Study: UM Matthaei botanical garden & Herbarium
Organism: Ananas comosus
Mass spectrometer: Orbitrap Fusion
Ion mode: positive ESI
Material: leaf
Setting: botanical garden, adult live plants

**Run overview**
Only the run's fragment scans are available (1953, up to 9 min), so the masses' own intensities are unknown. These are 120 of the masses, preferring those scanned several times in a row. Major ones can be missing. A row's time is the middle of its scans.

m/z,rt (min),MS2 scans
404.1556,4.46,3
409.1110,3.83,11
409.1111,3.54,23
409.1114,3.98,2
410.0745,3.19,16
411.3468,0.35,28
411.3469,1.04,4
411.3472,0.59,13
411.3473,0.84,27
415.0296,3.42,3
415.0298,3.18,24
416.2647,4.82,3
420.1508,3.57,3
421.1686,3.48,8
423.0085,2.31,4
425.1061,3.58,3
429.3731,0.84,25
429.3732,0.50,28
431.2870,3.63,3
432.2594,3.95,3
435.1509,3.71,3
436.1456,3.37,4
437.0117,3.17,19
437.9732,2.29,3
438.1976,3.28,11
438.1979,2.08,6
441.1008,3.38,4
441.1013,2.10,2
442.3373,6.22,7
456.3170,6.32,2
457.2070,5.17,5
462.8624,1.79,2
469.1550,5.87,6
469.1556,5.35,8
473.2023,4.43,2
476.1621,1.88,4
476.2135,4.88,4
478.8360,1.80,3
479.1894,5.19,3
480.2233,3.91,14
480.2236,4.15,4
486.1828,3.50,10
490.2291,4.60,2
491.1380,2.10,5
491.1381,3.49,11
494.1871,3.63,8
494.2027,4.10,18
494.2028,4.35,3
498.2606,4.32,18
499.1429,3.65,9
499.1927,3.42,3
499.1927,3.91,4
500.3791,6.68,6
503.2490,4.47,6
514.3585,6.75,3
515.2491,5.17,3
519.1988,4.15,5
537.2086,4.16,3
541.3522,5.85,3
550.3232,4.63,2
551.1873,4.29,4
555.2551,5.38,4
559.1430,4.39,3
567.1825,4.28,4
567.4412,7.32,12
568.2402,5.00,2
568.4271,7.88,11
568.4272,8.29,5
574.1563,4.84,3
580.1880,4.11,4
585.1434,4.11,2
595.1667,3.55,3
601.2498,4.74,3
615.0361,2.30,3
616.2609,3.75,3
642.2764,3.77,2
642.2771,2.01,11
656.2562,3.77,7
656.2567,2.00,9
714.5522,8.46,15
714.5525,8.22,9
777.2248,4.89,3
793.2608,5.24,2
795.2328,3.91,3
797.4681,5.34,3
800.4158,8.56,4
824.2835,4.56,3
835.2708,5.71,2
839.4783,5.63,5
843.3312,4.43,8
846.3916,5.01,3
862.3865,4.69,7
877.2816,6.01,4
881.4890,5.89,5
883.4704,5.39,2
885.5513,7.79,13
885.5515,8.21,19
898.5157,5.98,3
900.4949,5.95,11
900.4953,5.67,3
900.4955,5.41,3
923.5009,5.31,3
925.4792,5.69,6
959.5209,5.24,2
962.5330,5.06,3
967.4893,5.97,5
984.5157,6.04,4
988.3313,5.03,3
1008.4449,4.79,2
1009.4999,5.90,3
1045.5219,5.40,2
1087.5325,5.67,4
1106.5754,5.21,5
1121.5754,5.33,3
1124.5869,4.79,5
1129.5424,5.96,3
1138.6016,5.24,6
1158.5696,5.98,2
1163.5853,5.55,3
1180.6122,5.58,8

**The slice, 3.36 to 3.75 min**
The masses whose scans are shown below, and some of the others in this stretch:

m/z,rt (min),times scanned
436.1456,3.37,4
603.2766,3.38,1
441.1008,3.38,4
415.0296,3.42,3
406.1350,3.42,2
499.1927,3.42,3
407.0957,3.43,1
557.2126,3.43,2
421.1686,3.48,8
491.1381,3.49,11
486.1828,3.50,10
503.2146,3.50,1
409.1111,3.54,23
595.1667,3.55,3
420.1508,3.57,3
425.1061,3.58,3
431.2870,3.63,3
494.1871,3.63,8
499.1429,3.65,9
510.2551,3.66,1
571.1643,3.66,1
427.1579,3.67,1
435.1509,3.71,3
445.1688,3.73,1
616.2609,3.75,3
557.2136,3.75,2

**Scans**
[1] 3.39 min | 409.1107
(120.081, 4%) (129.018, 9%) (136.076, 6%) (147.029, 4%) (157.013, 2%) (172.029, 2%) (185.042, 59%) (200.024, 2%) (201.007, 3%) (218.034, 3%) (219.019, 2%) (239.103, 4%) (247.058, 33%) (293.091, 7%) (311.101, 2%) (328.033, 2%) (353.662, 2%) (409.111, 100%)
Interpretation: C17H22NaO10+; most likely C17H22O10 as [M+Na]+. No structure assigned.
Fragment ions: m/z 129.018 C5H5O4+; m/z 147.029 C5H7O5+; m/z 185.042 C6H10NaO5+; m/z 247.058 C11H12NaO5+; m/z 409.111 C17H22NaO10+ (precursor)

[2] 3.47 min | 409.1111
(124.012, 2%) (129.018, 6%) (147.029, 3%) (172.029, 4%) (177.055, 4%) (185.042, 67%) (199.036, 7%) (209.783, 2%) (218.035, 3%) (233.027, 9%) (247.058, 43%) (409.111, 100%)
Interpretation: C17H22NaO10+; most likely C17H22O10 as [M+Na]+. No structure assigned.
Fragment ions: m/z 129.018 C5H5O4+; m/z 177.055 C10H9O3+; m/z 185.042 C6H10NaO5+; m/z 199.036 C10H8NaO3+; m/z 233.027 C6H10NaO8+; m/z 247.058 C11H12NaO5+; m/z 409.111 C17H22NaO10+ (precursor)

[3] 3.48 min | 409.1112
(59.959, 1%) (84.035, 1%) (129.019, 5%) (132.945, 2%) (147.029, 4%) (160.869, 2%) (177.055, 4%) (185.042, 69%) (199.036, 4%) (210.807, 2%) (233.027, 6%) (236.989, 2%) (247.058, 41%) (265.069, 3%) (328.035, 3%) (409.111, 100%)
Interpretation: C17H22NaO10+; most likely C17H22O10 as [M+Na]+. No structure assigned.
Fragment ions: m/z 129.019 C5H5O4+; m/z 147.029 C5H7O5+; m/z 177.055 C10H9O3+; m/z 185.042 C6H10NaO5+; m/z 199.036 C10H8NaO3+; m/z 233.027 C6H10NaO8+; m/z 247.058 C11H12NaO5+; m/z 265.069 C11H14NaO6+; m/z 409.111 C17H22NaO10+ (precursor)

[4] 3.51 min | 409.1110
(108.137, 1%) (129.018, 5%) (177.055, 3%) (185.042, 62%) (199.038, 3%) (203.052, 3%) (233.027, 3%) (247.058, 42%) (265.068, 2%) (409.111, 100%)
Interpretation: C17H22NaO10+; most likely C17H22O10 as [M+Na]+. No structure assigned.
Fragment ions: m/z 129.018 C5H5O4+; m/z 177.055 C10H9O3+; m/z 185.042 C6H10NaO5+; m/z 199.038 C10H8NaO3+; m/z 203.052 C6H12NaO6+; m/z 233.027 C6H10NaO8+; m/z 247.058 C11H12NaO5+; m/z 409.111 C17H22NaO10+ (precursor)

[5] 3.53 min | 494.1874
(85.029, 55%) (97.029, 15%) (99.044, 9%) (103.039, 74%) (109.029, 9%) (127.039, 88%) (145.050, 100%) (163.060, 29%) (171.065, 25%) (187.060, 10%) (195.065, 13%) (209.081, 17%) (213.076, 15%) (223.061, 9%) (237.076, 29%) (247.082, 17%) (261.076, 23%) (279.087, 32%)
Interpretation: C20H32NO13+; most likely C20H28O13 as [M+NH4]+. No structure assigned. Likely class: Saccharolipids.
Fragment ions: m/z 85.029 C4H5O2+; m/z 97.029 C5H5O2+; m/z 99.044 C5H7O2+; m/z 103.039 C4H7O3+; m/z 109.029 C6H5O2+; m/z 145.050 C6H9O4+; m/z 163.060 C6H11O5+; m/z 171.065 C8H11O4+; m/z 187.060 C8H11O5+; m/z 195.065 C10H11O4+; m/z 209.081 C11H13O4+; m/z 213.076 C10H13O5+; m/z 223.061 C11H11O5+; m/z 237.076 C12H13O5+; m/z 247.082 C10H15O7+; m/z 261.076 C14H13O5+

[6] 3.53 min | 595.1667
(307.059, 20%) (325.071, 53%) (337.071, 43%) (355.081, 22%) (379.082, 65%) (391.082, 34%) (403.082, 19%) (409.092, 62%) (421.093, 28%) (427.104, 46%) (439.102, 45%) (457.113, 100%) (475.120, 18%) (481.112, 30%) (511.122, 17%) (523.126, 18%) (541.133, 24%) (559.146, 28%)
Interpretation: Level 2: Vicenin 2 | C27H30O15 | [M+H]+ | O=c1cc(-c2ccc(O)cc2)oc2c(C3OC(CO)C(O)C(O)C3O)c(O)c(C3OC(CO)C(O)C(O)C3O)c(O)c12 Ambiguous: 5,7-dihydroxy-3-(4-hydroxyphenyl)-6,8-bis[3,4,5-trihydroxy-6-(hydroxymethyl)oxan-2-yl]chromen-4-one (O=c1c(-c2ccc(O)cc2)coc2c(C3OC(CO)C(O)C(O)C3O)c(O)c(C3OC(CO)C(O)C(O)C3O)c(O)c12) fits too. Class: Phenylpropanoids and polyketides / Flavonoids.
Fragment ions: m/z 307.059 C18H11O5+; m/z 325.071 C18H13O6+; m/z 337.071 C19H13O6+; m/z 355.081 C19H15O7+; m/z 427.104 C22H19O9+; m/z 457.113 C23H21O10+; m/z 481.112 C25H21O10+; m/z 511.122 C26H23O11+; m/z 523.126 C27H23O11+; m/z 541.133 C27H25O12+ (loss of 3 H2O); m/z 559.146 C27H27O13+ (loss of 2 H2O)

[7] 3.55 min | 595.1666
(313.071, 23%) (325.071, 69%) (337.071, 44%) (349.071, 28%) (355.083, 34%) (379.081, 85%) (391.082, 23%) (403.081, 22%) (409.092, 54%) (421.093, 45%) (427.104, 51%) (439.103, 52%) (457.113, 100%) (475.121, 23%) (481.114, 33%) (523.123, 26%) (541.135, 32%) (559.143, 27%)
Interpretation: [M+H]+ of Vicenin 2 (C27H30O15); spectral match. O=c1cc(-c2ccc(O)cc2)oc2c(C3OC(CO)C(O)C(O)C3O)c(O)c(C3OC(CO)C(O)C(O)C3O)c(O)c12. Class: Flavonoids.
Fragment ions: m/z 313.071 C17H13O6+; m/z 325.071 C18H13O6+; m/z 337.071 C19H13O6+; m/z 355.083 C19H15O7+; m/z 427.104 C22H19O9+; m/z 457.113 C23H21O10+; m/z 481.114 C25H21O10+; m/z 523.123 C27H23O11+; m/z 541.135 C27H25O12+ (loss of 3 H2O); m/z 559.143 C27H27O13+ (loss of 2 H2O)

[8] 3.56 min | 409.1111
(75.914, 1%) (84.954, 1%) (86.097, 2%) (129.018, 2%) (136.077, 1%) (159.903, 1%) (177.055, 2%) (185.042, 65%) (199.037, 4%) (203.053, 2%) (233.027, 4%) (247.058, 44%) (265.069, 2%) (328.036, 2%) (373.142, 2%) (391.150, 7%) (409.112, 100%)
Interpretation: [M+Na]+ of C17H22O10; a weak lead is Sinapoylhexoside, COc1cc(C=CC(=O)OC2OC(CO)C(O)C(O)C2O)cc(OC)c1O or something close to it.
Possible structures for C17H22O10 [M+Na]+ (probability): Sinapoylhexoside, COc1cc(C=CC(=O)OC2OC(CO)C(O)C(O)C2O)cc(OC)c1O (0.12); Sinapic acid O-glucoside, COc1cc(C=CC(=O)O)cc(OC)c1OC1OC(CO)C(O)C(O)C1O (0.07); not listed (0.81)
Fragment ions: m/z 185.042 C6H10NaO5+; m/z 199.037 C10H8NaO3+; m/z 233.027 C6H10NaO8+; m/z 247.058 C11H12NaO5+; m/z 409.112 C17H22NaO10+ (precursor)

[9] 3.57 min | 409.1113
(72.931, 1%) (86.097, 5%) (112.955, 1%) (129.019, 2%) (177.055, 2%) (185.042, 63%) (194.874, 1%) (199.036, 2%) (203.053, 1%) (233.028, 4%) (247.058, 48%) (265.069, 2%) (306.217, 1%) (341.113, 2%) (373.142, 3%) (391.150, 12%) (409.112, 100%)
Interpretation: [M+Na]+ of C17H22O10; a weak lead is Sinapoylhexoside, COc1cc(C=CC(=O)OC2OC(CO)C(O)C(O)C2O)cc(OC)c1O or something close to it.
Possible structures for C17H22O10 [M+Na]+ (probability): Sinapoylhexoside, COc1cc(C=CC(=O)OC2OC(CO)C(O)C(O)C2O)cc(OC)c1O (0.12); Sinapic acid O-glucoside, COc1cc(C=CC(=O)O)cc(OC)c1OC1OC(CO)C(O)C(O)C1O (0.07); not listed (0.81)
Fragment ions: m/z 185.042 C6H10NaO5+; m/z 233.028 C6H10NaO8+; m/z 247.058 C11H12NaO5+; m/z 409.112 C17H22NaO10+ (precursor)

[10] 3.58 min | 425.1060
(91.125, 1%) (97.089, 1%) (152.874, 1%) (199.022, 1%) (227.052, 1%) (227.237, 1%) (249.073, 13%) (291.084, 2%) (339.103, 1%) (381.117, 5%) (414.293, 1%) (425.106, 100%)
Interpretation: C17H22NaO11+; most likely C17H22O11 as [M+Na]+. No structure assigned.
Fragment ions: m/z 199.022 C6H8NaO6+; m/z 227.052 C8H12NaO6+; m/z 249.073 C11H14NaO5+; m/z 291.084 C13H16NaO6+; m/z 381.117 C16H22NaO9+ (loss of CO2); m/z 425.106 C17H22NaO11+ (precursor)

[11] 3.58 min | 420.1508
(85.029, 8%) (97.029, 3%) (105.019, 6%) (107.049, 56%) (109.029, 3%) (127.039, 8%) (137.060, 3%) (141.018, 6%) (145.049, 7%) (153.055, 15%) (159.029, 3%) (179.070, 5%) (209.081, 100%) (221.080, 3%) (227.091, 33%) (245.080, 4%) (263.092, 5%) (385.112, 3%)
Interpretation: Comes out with scan 10, and the two masses fit one molecule, C17H22O11, as [M+Na]+ there and [M+NH4]+ here. So this ion is probably C17H26NO11+.
Fragment ions: m/z 85.029 C4H5O2+; m/z 105.019 C3H5O4+; m/z 107.049 C7H7O+; m/z 141.018 C6H5O4+; m/z 145.049 C6H9O4+; m/z 153.055 C8H9O3+; m/z 179.070 C10H11O3+; m/z 209.081 C11H13O4+; m/z 227.091 C11H15O5+; m/z 263.092 C14H15O5+

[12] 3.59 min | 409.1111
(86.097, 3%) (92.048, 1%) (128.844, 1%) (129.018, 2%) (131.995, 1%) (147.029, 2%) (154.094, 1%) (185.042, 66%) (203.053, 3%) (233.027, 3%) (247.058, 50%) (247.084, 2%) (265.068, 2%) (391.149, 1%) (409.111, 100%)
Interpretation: [M+Na]+ of C17H22O10; a weak lead is Sinapoylhexoside, COc1cc(C=CC(=O)OC2OC(CO)C(O)C(O)C2O)cc(OC)c1O or something close to it.
Possible structures for C17H22O10 [M+Na]+ (probability): Sinapoylhexoside, COc1cc(C=CC(=O)OC2OC(CO)C(O)C(O)C2O)cc(OC)c1O (0.12); Sinapic acid O-glucoside, COc1cc(C=CC(=O)O)cc(OC)c1OC1OC(CO)C(O)C(O)C1O (0.07); not listed (0.81)
Fragment ions: m/z 185.042 C6H10NaO5+; m/z 203.053 C6H12NaO6+; m/z 233.027 C6H10NaO8+; m/z 247.058 C11H12NaO5+; m/z 409.111 C17H22NaO10+ (precursor)

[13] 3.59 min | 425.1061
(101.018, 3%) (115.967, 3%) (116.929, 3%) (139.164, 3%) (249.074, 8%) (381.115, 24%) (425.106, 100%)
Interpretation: C17H22NaO11+; most likely C17H22O11 as [M+Na]+. No structure assigned. This scan alone may not settle the call.
Fragment ions: m/z 249.074 C11H14NaO5+; m/z 381.115 C16H22NaO9+ (loss of CO2); m/z 425.106 C17H22NaO11+ (precursor)

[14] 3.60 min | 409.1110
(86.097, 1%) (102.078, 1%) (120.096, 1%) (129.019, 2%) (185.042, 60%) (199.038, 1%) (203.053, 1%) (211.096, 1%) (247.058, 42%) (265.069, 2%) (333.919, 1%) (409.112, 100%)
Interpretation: [M+Na]+ of C17H22O10; a weak lead is Sinapoylhexoside, COc1cc(C=CC(=O)OC2OC(CO)C(O)C(O)C2O)cc(OC)c1O or something close to it.
Possible structures for C17H22O10 [M+Na]+ (probability): Sinapoylhexoside, COc1cc(C=CC(=O)OC2OC(CO)C(O)C(O)C2O)cc(OC)c1O (0.13); Sinapic acid O-glucoside, COc1cc(C=CC(=O)O)cc(OC)c1OC1OC(CO)C(O)C(O)C1O (0.07); not listed (0.80)
Fragment ions: m/z 185.042 C6H10NaO5+; m/z 247.058 C11H12NaO5+; m/z 409.112 C17H22NaO10+ (precursor)

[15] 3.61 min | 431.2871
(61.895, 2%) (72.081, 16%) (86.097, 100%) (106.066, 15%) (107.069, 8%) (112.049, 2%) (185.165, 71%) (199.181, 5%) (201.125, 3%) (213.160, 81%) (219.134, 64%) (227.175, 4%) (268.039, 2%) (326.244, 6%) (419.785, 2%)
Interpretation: C20H39N4O6+; most likely C20H38N4O6 as [M+H]+. No structure assigned. Likely class: Polypeptides.
Fragment ions: m/z 72.081 C4H10N+; m/z 86.097 C5H12N+; m/z 106.066 C7H8N+; m/z 185.165 C10H21N2O+; m/z 199.181 C11H23N2O+; m/z 213.160 C11H21N2O2+; m/z 219.134 C9H19N2O4+; m/z 326.244 C17H32N3O3+

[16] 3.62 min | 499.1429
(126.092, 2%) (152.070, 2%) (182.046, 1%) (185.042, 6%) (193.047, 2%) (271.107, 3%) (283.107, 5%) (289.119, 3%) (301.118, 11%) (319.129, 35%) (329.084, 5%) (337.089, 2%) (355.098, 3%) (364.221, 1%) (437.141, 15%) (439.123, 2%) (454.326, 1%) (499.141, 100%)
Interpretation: Elutes with scan 5, and the two masses fit one molecule, C20H28O13, as [M+NH4]+ there and [M+Na]+ here. That would make the ion C20H28NaO13+.

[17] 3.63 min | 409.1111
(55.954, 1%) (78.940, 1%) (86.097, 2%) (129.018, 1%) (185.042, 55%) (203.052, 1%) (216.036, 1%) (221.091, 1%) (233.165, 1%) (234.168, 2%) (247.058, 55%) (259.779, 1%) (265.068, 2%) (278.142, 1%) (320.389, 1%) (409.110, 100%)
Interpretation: [M+Na]+ of C17H22O10; a weak lead is Sinapoylhexoside, COc1cc(C=CC(=O)OC2OC(CO)C(O)C(O)C2O)cc(OC)c1O or something close to it.
Possible structures for C17H22O10 [M+Na]+ (probability): Sinapoylhexoside, COc1cc(C=CC(=O)OC2OC(CO)C(O)C(O)C2O)cc(OC)c1O (0.12); Sinapic acid O-glucoside, COc1cc(C=CC(=O)O)cc(OC)c1OC1OC(CO)C(O)C(O)C1O (0.07); not listed (0.81)
Fragment ions: m/z 185.042 C6H10NaO5+; m/z 247.058 C11H12NaO5+; m/z 409.110 C17H22NaO10+ (precursor)

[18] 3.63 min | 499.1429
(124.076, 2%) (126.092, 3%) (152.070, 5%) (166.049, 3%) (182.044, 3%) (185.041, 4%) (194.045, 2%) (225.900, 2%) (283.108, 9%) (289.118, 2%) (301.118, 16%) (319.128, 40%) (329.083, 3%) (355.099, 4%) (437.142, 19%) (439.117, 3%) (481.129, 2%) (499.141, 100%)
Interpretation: Elutes with scan 5, and the two masses fit one molecule, C20H28O13, as [M+NH4]+ there and [M+Na]+ here. So this ion is probably C20H28NaO13+.

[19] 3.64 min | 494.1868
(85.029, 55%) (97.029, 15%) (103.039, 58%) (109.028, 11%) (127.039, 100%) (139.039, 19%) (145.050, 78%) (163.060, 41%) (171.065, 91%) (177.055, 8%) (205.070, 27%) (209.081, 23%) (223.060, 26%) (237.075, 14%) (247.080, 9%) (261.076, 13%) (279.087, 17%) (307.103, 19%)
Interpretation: C20H32NO13+; most likely C20H28O13 as [M+NH4]+. No structure assigned. Likely class: Saccharolipids.
Possible structures for C20H28O13 [M+NH4]+ (probability): COc1cc(O)cc(OC)c1OC1OC(COC(=O)CC(C)(O)CC(=O)O)C(O)C(O)C1O (0.18); COc1cc(OC2OC(COC(=O)CC(C)(O)CC(=O)O)C(O)C(O)C2O)cc(OC)c1O (in silico) (0.04); not listed (0.78)
Fragment ions: m/z 85.029 C4H5O2+; m/z 97.029 C5H5O2+; m/z 103.039 C4H7O3+; m/z 109.028 C6H5O2+; m/z 139.039 C7H7O3+; m/z 145.050 C6H9O4+; m/z 163.060 C6H11O5+; m/z 171.065 C8H11O4+; m/z 177.055 C10H9O3+; m/z 205.070 C8H13O6+; m/z 209.081 C11H13O4+; m/z 223.060 C11H11O5+; m/z 237.075 C12H13O5+; m/z 247.080 C10H15O7+; m/z 261.076 C14H13O5+; m/z 307.103 C12H19O9+

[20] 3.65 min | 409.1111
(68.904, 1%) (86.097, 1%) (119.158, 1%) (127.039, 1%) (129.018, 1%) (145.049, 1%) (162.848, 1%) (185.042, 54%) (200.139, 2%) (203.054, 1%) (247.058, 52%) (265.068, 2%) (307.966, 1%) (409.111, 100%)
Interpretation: [M+Na]+ of C17H22O10; a weak lead is Sinapoylhexoside, COc1cc(C=CC(=O)OC2OC(CO)C(O)C(O)C2O)cc(OC)c1O or something close to it.
Possible structures for C17H22O10 [M+Na]+ (probability): Sinapoylhexoside, COc1cc(C=CC(=O)OC2OC(CO)C(O)C(O)C2O)cc(OC)c1O (0.13); Sinapic acid O-glucoside, COc1cc(C=CC(=O)O)cc(OC)c1OC1OC(CO)C(O)C(O)C1O (0.07); not listed (0.80)
Fragment ions: m/z 185.042 C6H10NaO5+; m/z 247.058 C11H12NaO5+; m/z 409.111 C17H22NaO10+ (precursor)

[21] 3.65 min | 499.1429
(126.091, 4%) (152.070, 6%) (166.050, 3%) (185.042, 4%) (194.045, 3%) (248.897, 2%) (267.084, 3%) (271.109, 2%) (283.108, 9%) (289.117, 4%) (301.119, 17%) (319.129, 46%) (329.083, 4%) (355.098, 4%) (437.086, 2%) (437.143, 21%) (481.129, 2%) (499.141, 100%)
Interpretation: Elutes with scan 5, and the two masses fit one molecule, C20H28O13, as [M+NH4]+ there and [M+Na]+ here. So this ion is probably C20H28NaO13+.

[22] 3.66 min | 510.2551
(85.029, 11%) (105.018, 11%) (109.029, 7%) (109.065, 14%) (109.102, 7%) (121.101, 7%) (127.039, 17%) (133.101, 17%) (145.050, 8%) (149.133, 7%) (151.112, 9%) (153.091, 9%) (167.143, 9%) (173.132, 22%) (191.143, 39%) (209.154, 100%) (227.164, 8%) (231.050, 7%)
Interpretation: C22H40NO12+; most likely C22H36O12 as [M+NH4]+. No structure assigned.
Fragment ions: m/z 85.029 C4H5O2+; m/z 105.018 C3H5O4+; m/z 109.029 C6H5O2+; m/z 109.065 C7H9O+; m/z 109.102 C8H13+; m/z 121.101 C9H13+; m/z 133.101 C10H13+; m/z 145.050 C6H9O4+; m/z 149.133 C11H17+; m/z 151.112 C10H15O+; m/z 153.091 C9H13O2+; m/z 167.143 C11H19O+; m/z 173.132 C13H17+; m/z 191.143 C13H19O+; m/z 209.154 C13H21O2+; m/z 227.164 C13H23O3+; m/z 231.050 C9H11O7+

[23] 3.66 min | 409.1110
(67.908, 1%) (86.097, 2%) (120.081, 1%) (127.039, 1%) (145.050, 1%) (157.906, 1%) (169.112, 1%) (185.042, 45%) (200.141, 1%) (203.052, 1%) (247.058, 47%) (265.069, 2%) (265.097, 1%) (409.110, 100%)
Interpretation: [M+Na]+ of C17H22O10; a weak lead is Sinapoylhexoside, COc1cc(C=CC(=O)OC2OC(CO)C(O)C(O)C2O)cc(OC)c1O or something close to it.
Possible structures for C17H22O10 [M+Na]+ (probability): Sinapoylhexoside, COc1cc(C=CC(=O)OC2OC(CO)C(O)C(O)C2O)cc(OC)c1O (0.12); Sinapic acid O-glucoside, COc1cc(C=CC(=O)O)cc(OC)c1OC1OC(CO)C(O)C(O)C1O (0.07); not listed (0.81)
Fragment ions: m/z 185.042 C6H10NaO5+; m/z 247.058 C11H12NaO5+; m/z 265.069 C11H14NaO6+; m/z 409.110 C17H22NaO10+ (precursor)

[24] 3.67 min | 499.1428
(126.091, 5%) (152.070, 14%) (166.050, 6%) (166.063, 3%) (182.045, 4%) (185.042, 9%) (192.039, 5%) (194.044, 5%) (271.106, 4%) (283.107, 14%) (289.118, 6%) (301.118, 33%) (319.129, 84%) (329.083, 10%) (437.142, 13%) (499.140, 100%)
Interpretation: Comes out with scan 5, and together they fit one molecule, C20H28O13, as [M+NH4]+ there and [M+Na]+ here. So this ion is probably C20H28NaO13+.

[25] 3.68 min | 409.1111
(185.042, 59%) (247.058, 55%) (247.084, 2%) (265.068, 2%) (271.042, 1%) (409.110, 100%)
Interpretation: [M+Na]+ of C17H22O10; a weak lead is Sinapoylhexoside, COc1cc(C=CC(=O)OC2OC(CO)C(O)C(O)C2O)cc(OC)c1O or something close to it.
Possible structures for C17H22O10 [M+Na]+ (probability): Sinapoylhexoside, COc1cc(C=CC(=O)OC2OC(CO)C(O)C(O)C2O)cc(OC)c1O (0.13); Sinapic acid O-glucoside, COc1cc(C=CC(=O)O)cc(OC)c1OC1OC(CO)C(O)C(O)C1O (0.07); not listed (0.80)
Fragment ions: m/z 185.042 C6H10NaO5+; m/z 247.058 C11H12NaO5+; m/z 265.068 C11H14NaO6+; m/z 409.110 C17H22NaO10+ (precursor)

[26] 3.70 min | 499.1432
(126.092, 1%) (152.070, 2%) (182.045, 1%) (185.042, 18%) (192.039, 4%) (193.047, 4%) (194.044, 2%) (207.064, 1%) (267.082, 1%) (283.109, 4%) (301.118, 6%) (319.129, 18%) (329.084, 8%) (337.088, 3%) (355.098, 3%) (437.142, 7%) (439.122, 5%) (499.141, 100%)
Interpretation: Elutes with scan 5, and together they fit one molecule, C20H28O13, as [M+NH4]+ there and [M+Na]+ here. [M+Na]+ of C20H28O13; a weak lead is COc1cc(O)cc(OC)c1OC1OC(COC(=O)CC(C)(O)CC(=O)O)C(O)C(O)C1O or something close to it. Likely class: Saccharolipids.
Possible structures for C20H28O13 [M+Na]+ (probability): COc1cc(O)cc(OC)c1OC1OC(COC(=O)CC(C)(O)CC(=O)O)C(O)C(O)C1O (0.24); COc1cc(OC2OC(COC(=O)CC(C)(O)CC(=O)O)C(O)C(O)C2O)cc(OC)c1O (in silico) (0.03); not listed (0.73)
Fragment ions: m/z 185.042 C6H10NaO5+; m/z 192.039 C8H9NaO4+•; m/z 193.047 C8H10NaO4+; m/z 207.064 C11H11O4+; m/z 267.082 C20H11O+; m/z 329.084 C12H18NaO9+; m/z 337.088 C14H18NaO8+; m/z 437.142 C19H26NaO10+ (loss of CH2O3); m/z 439.122 C18H24NaO11+ (loss of C2H4O2); m/z 499.141 C20H28NaO13+ (precursor)

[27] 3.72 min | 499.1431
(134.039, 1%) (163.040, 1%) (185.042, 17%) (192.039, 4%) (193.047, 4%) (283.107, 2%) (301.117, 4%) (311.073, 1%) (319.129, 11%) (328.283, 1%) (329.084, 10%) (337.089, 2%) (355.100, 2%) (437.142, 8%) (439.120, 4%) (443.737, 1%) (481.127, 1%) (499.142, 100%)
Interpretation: Appears at about the same time as scan 5, and together they fit one molecule, C20H28O13, as [M+NH4]+ there and [M+Na]+ here. [M+Na]+ of C20H28O13; a weak lead is COc1cc(O)cc(OC)c1OC1OC(COC(=O)CC(C)(O)CC(=O)O)C(O)C(O)C1O or something close to it. Likely class: Saccharolipids.
Possible structures for C20H28O13 [M+Na]+ (probability): COc1cc(O)cc(OC)c1OC1OC(COC(=O)CC(C)(O)CC(=O)O)C(O)C(O)C1O (0.24); COc1cc(OC2OC(COC(=O)CC(C)(O)CC(=O)O)C(O)C(O)C2O)cc(OC)c1O (in silico) (0.03); not listed (0.73)
Fragment ions: m/z 163.040 C9H7O3+; m/z 185.042 C6H10NaO5+; m/z 192.039 C8H9NaO4+•; m/z 193.047 C8H10NaO4+; m/z 311.073 C12H16NaO8+; m/z 329.084 C12H18NaO9+; m/z 337.089 C14H18NaO8+; m/z 355.100 C14H20NaO9+; m/z 437.142 C19H26NaO10+ (loss of CH2O3); m/z 439.120 C18H24NaO11+ (loss of C2H4O2); m/z 499.142 C20H28NaO13+ (precursor)

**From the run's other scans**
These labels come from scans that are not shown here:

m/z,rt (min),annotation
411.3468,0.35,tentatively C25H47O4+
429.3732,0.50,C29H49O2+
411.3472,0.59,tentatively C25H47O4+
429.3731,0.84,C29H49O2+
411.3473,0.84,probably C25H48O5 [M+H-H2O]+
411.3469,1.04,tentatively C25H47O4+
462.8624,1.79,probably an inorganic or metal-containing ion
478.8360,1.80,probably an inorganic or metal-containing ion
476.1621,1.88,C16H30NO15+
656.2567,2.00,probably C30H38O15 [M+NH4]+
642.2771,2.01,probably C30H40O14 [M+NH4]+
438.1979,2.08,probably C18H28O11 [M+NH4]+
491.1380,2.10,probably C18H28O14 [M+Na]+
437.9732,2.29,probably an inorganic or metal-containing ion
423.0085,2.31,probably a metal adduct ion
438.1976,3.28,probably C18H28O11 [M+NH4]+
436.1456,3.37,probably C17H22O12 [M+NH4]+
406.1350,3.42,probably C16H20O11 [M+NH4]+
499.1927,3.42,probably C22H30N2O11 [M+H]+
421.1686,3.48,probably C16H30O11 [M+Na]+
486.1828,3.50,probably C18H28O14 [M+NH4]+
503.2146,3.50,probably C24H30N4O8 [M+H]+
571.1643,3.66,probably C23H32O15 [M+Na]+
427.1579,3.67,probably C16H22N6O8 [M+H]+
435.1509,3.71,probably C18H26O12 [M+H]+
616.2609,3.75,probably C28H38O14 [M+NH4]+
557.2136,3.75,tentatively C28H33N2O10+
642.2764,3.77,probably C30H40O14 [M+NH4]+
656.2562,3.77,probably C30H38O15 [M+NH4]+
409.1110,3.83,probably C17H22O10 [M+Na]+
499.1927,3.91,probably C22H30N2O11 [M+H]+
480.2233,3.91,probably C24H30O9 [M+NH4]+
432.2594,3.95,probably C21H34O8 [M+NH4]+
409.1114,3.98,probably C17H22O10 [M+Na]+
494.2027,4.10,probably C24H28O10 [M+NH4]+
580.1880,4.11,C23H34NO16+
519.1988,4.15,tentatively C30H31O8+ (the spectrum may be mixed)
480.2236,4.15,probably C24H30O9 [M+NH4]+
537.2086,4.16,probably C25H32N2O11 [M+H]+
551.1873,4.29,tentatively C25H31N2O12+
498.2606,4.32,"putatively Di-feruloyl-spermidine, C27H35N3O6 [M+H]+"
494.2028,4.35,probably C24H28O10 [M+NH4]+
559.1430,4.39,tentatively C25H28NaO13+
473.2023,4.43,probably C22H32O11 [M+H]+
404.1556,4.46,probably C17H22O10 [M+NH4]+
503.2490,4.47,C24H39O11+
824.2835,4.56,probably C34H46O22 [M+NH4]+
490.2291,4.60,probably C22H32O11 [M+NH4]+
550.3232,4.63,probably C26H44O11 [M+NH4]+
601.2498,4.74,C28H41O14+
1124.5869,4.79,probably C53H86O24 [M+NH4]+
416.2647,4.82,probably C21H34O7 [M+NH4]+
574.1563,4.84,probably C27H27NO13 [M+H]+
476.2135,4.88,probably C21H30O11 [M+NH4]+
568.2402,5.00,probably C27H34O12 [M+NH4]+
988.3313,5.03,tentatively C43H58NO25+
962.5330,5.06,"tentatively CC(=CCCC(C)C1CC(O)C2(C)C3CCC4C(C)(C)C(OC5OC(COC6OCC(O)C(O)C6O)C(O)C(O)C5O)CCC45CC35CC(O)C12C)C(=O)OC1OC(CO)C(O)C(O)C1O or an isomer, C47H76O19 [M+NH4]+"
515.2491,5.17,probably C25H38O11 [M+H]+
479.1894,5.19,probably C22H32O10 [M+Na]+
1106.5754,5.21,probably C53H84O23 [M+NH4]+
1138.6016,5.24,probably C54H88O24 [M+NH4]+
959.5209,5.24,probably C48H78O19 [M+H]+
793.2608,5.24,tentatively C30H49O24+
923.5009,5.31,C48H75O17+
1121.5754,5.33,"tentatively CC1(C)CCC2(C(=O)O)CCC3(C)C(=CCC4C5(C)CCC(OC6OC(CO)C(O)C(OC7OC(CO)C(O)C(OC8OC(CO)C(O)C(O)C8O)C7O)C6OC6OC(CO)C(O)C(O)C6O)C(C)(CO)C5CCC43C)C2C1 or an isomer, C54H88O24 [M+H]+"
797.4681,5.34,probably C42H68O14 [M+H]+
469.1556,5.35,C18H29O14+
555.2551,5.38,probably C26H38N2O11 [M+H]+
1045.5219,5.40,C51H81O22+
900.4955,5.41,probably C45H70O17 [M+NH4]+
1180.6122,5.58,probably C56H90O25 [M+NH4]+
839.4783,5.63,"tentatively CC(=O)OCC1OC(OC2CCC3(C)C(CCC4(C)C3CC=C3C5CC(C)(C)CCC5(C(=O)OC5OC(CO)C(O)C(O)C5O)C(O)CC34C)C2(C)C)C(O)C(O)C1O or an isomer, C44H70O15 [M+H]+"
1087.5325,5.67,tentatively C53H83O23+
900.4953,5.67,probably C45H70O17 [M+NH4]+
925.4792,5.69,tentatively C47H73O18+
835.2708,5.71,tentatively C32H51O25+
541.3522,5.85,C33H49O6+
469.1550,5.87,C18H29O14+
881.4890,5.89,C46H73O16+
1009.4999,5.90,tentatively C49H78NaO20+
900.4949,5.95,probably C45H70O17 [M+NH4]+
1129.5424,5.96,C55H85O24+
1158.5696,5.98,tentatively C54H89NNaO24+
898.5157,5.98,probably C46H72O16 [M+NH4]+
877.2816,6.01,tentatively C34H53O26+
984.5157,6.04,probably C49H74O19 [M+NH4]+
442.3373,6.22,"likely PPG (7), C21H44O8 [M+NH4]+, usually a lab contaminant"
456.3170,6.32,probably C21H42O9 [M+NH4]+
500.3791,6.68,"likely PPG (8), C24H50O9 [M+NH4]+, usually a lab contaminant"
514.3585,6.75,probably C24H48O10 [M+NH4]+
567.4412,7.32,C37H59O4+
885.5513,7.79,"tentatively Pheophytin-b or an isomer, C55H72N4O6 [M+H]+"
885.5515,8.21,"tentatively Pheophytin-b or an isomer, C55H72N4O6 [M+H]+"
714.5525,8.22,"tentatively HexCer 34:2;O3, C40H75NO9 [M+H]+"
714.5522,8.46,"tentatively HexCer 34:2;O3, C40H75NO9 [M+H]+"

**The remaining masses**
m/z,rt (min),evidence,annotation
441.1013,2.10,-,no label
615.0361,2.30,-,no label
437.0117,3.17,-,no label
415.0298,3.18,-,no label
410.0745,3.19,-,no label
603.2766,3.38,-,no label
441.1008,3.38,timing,probably [M+Na]+ of the molecule that gives 436.1456 (C17H22O12)
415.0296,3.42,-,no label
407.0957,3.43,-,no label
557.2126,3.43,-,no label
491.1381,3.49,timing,probably [M+Na]+ of the molecule that gives 486.1828 (C18H28O14)
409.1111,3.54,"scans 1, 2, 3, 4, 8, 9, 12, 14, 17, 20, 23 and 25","tentatively Sinapoylhexoside or an isomer, C17H22O10 [M+Na]+"
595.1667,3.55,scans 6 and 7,"putatively Vicenin 2 or an isomer, C27H30O15 [M+H]+"
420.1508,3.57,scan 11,probably C17H22O11 [M+NH4]+
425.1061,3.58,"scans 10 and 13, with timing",probably [M+Na]+ of the molecule that gives 420.1508 (C17H22O11)
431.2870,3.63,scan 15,probably C20H38N4O6 [M+H]+
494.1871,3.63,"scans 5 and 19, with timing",probably [M+NH4]+ of the molecule that gives 499.1429 (C20H28O13)
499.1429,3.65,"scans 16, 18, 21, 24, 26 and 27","tentatively COc1cc(O)cc(OC)c1OC1OC(COC(=O)CC(C)(O)CC(=O)O)C(O)C(O)C1O or an isomer, C20H28O13 [M+Na]+"
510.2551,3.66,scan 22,probably C22H36O12 [M+NH4]+
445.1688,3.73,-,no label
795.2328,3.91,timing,probably [2M+Na]+ of the molecule that gives 409.1110 (C17H22O10)
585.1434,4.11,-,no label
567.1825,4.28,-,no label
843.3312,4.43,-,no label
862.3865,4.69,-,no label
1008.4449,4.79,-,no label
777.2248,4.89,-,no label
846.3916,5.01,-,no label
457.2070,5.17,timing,probably [M+H]+ of the molecule that gives 479.1894 (C22H32O10)
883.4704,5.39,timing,probably [M+H]+ of the molecule that gives 900.4955 (C45H70O17)
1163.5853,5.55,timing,probably [M+H]+ of the molecule that gives 1180.6122 (C56H90O25)
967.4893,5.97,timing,probably [M+H]+ of the molecule that gives 984.5157 (C49H74O19)
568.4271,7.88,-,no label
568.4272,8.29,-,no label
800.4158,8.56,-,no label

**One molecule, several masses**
- At 3.37 min, 2 masses probably come from one molecule, C17H22O12: 436.1456 [M+NH4]+ and 441.1008 [M+Na]+.
- At 3.50 min, 2 masses probably come from one molecule, C18H28O14: 486.1828 [M+NH4]+ and 491.1381 [M+Na]+.
- At 3.57 min, 2 masses probably come from one molecule, C17H22O11: 420.1508 [M+NH4]+ and 425.1061 [M+Na]+.
- At 3.65 min, 2 masses probably come from one molecule, tentatively COc1cc(O)cc(OC)c1OC1OC(COC(=O)CC(C)(O)CC(=O)O)C(O)C(O)C1O or an isomer (C20H28O13): 499.1429 [M+Na]+ and 494.1871 [M+NH4]+.
- At 3.83 min, 2 masses probably come from one molecule, C17H22O10: 409.1110 [M+Na]+ and 795.2328 [2M+Na]+.
- At 5.19 min, 2 masses probably come from one molecule, C22H32O10: 479.1894 [M+Na]+ and 457.2070 [M+H]+.
- At 5.41 min, 2 masses probably come from one molecule, C45H70O17: 900.4955 [M+NH4]+ and 883.4704 [M+H]+.
- At 5.58 min, 2 masses probably come from one molecule, C56H90O25: 1180.6122 [M+NH4]+ and 1163.5853 [M+H]+.
- At 6.04 min, 2 masses probably come from one molecule, C49H74O19: 984.5157 [M+NH4]+ and 967.4893 [M+H]+.